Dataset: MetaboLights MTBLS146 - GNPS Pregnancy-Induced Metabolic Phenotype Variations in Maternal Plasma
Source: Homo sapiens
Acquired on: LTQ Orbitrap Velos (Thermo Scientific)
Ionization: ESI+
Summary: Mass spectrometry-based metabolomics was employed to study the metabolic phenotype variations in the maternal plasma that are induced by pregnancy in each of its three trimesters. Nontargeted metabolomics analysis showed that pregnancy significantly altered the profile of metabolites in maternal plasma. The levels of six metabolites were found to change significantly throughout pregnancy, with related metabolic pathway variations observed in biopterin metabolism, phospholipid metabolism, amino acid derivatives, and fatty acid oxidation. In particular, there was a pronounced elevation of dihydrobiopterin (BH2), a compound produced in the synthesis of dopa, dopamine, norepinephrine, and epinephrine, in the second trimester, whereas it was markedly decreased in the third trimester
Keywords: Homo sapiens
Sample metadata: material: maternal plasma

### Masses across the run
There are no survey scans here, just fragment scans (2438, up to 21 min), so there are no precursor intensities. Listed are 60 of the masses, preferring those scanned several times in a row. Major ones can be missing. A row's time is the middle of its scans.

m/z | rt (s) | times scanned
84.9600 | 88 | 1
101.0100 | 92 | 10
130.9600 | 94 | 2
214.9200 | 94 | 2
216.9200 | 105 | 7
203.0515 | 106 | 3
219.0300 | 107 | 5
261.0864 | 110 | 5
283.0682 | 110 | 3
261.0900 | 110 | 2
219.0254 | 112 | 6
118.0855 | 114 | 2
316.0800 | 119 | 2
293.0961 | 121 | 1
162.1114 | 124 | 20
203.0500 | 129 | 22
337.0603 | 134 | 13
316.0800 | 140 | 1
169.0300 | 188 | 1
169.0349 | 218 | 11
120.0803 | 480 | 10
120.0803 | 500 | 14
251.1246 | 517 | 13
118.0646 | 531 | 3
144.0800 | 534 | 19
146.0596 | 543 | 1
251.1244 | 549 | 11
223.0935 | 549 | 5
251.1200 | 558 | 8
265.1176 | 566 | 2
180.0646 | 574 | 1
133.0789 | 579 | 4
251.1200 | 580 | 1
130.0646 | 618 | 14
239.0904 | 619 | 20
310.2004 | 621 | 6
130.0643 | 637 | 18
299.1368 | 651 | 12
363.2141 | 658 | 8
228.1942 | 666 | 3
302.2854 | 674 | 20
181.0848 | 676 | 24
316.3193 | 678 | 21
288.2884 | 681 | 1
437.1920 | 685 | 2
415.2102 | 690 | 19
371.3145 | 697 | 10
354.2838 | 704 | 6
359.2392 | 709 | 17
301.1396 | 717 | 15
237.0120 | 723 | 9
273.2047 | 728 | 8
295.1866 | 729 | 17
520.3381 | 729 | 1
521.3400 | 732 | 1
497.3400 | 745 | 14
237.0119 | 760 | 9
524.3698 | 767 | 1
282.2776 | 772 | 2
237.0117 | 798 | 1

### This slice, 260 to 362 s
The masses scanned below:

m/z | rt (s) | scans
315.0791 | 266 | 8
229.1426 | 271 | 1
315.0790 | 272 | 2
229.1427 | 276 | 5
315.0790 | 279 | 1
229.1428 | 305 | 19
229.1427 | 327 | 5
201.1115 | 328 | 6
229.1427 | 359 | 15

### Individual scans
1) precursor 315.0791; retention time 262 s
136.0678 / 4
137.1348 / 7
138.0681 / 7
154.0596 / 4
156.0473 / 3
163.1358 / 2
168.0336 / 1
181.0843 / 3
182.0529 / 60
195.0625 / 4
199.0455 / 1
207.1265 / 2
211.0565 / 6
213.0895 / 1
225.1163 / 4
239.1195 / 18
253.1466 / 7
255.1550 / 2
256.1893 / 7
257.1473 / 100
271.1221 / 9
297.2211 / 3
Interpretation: Ion formula probably C10H16N2NaO8+. This scan alone may not settle the call. Much of the strong signal is not assigned to this ion.

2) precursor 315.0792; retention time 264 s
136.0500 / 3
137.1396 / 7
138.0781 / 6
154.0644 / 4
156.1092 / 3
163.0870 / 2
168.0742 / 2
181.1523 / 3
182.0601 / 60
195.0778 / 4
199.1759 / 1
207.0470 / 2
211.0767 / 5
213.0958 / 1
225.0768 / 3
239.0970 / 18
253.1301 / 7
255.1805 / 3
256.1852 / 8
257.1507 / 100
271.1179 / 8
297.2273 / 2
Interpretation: Ion formula probably C10H16N2NaO8+. This scan alone may not settle the call. Much of the strong signal is not assigned to this ion.

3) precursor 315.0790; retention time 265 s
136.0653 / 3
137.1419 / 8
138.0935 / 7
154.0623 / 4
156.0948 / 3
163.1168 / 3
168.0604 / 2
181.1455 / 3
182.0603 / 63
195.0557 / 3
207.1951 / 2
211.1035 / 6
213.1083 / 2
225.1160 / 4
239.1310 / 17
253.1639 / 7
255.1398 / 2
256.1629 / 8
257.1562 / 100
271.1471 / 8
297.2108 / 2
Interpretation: Ion formula probably C10H16N2NaO8+. This scan alone may not settle the call. Much of the strong signal is not assigned to this ion.

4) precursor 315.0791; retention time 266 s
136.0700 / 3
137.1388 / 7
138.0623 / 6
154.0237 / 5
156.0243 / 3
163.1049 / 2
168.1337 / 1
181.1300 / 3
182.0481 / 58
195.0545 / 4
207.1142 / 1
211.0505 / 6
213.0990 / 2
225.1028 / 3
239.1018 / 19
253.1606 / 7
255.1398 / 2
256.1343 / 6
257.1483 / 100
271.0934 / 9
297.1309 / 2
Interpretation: Ion formula probably C10H16N2NaO8+. This scan alone may not settle the call. Much of the strong signal is not assigned to this ion.

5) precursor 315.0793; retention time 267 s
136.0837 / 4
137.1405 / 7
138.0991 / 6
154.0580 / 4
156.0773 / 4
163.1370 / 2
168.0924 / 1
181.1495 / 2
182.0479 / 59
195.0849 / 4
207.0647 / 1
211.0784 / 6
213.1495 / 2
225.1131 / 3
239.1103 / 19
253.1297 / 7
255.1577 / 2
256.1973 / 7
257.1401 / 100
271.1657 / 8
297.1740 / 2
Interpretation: Ion formula probably C10H16N2NaO8+. This scan alone may not settle the call. Much of the strong signal is not assigned to this ion.

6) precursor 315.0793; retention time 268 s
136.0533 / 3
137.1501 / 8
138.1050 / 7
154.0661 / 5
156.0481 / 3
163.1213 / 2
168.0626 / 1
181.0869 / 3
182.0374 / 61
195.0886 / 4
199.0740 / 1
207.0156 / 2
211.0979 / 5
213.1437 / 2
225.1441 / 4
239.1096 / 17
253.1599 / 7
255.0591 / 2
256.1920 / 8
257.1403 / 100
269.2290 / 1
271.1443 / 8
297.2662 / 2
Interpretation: The ion is C10H16N2NaO8+. This scan alone may not settle the call. Much of the strong signal is not assigned to this ion.

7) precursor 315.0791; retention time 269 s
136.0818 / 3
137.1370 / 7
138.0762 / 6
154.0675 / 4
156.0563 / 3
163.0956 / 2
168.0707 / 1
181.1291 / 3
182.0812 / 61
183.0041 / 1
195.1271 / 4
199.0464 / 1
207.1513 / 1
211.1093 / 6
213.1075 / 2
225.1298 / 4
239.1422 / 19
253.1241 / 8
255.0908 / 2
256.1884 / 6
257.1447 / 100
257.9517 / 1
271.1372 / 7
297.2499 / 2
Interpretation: Ion formula probably C10H16N2NaO8+. This scan alone may not settle the call. Much of the strong signal is not assigned to this ion.

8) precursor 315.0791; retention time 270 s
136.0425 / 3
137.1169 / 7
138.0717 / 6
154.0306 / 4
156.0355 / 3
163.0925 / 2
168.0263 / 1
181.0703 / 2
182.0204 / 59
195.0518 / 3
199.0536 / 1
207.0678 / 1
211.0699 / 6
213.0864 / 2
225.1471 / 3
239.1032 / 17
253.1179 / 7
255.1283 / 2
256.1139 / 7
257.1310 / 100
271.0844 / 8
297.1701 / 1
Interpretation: Ion formula probably C10H16N2NaO8+. This scan alone may not settle the call. Much of the strong signal is not assigned to this ion.

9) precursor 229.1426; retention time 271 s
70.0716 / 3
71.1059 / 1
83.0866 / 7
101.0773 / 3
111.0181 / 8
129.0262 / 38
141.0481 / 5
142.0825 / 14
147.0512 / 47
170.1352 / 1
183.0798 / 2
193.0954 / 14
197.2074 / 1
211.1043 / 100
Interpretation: Ion formula probably C12H21O4+. This scan alone may not settle the call. Much of the strong signal is not assigned to this ion.

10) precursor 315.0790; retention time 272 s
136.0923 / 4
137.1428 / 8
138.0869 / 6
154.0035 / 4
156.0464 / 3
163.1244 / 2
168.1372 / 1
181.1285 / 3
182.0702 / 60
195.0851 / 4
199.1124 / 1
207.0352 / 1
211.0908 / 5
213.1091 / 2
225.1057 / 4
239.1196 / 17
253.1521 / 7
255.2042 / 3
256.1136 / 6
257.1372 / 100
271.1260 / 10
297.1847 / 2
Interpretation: Ion formula probably C10H16N2NaO8+. This scan alone may not settle the call. Much of the strong signal is not assigned to this ion.

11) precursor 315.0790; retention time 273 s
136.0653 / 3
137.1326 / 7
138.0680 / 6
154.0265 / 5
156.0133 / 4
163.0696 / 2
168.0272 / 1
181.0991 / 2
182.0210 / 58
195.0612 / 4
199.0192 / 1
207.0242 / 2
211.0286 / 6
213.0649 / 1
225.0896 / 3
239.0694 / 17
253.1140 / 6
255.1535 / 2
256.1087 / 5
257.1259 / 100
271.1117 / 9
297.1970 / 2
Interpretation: Ion formula probably C10H16N2NaO8+. This scan alone may not settle the call. Much of the strong signal is not assigned to this ion.

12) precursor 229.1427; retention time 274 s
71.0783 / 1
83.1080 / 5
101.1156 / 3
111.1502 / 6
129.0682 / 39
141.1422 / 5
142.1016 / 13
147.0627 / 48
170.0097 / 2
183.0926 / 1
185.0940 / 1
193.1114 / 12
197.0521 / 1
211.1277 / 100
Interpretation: Ion formula probably C12H21O4+. This scan alone may not settle the call. Much of the strong signal is not assigned to this ion.

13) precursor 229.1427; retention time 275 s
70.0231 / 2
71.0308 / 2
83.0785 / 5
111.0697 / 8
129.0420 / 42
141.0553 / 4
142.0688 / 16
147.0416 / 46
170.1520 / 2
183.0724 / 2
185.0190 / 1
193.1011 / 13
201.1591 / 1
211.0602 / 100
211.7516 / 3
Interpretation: Ion formula probably C12H21O4+. This scan alone may not settle the call. Much of the strong signal is not assigned to this ion.

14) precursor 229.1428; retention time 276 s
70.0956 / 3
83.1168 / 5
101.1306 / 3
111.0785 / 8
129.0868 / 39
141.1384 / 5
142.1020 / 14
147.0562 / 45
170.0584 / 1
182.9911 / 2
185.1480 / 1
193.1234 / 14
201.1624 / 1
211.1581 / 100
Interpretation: Ion formula probably C12H21O4+. This scan alone may not settle the call. Much of the strong signal is not assigned to this ion.

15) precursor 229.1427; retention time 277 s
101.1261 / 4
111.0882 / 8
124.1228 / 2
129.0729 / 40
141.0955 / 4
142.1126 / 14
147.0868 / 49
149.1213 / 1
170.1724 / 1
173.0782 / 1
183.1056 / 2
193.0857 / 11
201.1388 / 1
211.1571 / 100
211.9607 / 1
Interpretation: The ion is C12H21O4+. This scan alone may not settle the call. Much of the strong signal is not assigned to this ion.

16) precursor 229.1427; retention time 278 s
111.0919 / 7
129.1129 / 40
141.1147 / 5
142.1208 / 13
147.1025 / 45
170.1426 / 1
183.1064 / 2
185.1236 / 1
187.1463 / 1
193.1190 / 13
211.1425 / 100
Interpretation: Ion formula probably C12H21O4+. This scan alone may not settle the call.

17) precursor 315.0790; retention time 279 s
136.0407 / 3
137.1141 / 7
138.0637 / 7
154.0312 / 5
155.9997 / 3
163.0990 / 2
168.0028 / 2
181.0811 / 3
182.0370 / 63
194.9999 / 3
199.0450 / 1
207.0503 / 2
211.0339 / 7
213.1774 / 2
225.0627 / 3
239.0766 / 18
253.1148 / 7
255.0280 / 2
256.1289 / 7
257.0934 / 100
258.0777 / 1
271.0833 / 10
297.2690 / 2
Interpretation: Ion formula probably C10H16N2NaO8+. This scan alone may not settle the call. Much of the strong signal is not assigned to this ion.

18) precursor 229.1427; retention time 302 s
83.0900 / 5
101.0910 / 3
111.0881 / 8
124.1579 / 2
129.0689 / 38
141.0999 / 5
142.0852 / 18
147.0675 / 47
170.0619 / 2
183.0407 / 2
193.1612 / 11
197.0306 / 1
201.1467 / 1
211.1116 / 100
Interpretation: Ion formula probably C12H21O4+. This scan alone may not settle the call. Much of the strong signal is not assigned to this ion.

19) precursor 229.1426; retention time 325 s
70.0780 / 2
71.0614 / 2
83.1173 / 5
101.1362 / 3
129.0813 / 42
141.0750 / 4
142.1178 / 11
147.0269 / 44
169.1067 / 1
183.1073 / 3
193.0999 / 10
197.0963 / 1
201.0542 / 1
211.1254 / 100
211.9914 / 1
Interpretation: Ion formula probably C12H21O4+. This scan alone may not settle the call. Much of the strong signal is not assigned to this ion.

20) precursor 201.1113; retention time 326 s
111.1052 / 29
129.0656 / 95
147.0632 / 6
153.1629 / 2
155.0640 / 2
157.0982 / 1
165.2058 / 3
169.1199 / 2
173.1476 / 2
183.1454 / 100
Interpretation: Ion formula probably C10H17O4+. This scan alone may not settle the call. Much of the strong signal is not assigned to this ion.

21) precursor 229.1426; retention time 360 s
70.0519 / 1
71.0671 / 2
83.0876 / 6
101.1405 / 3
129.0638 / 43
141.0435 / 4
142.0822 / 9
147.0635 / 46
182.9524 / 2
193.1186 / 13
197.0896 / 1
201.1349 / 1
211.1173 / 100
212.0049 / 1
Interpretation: The ion is C12H21O4+. This scan alone may not settle the call. Much of the strong signal is not assigned to this ion.

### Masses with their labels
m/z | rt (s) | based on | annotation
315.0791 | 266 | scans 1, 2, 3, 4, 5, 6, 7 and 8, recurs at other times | tentatively C10H16N2NaO8+ (the spectrum may be mixed) (perhaps background, or a peak's tail)
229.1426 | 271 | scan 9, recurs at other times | tentatively C12H21O4+ (the spectrum may be mixed) (perhaps background, or a peak's tail)
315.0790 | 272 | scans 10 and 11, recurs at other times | tentatively C10H16N2NaO8+ (the spectrum may be mixed) (perhaps background, or a peak's tail)
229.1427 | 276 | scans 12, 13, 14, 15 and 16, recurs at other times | tentatively C12H21O4+ (the spectrum may be mixed) (perhaps background, or a peak's tail)
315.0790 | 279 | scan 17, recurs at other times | tentatively C10H16N2NaO8+ (the spectrum may be mixed) (perhaps background, or a peak's tail)
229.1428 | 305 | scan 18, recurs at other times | tentatively C12H21O4+ (the spectrum may be mixed) (perhaps background, or a peak's tail)
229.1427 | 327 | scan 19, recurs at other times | tentatively C12H21O4+ (the spectrum may be mixed) (perhaps background, or a peak's tail)
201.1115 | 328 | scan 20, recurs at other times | tentatively C10H17O4+ (the spectrum may be mixed) (perhaps background, or a peak's tail)
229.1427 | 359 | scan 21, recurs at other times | probably C12H21O4+ (the spectrum may be mixed) (perhaps background, or a peak's tail)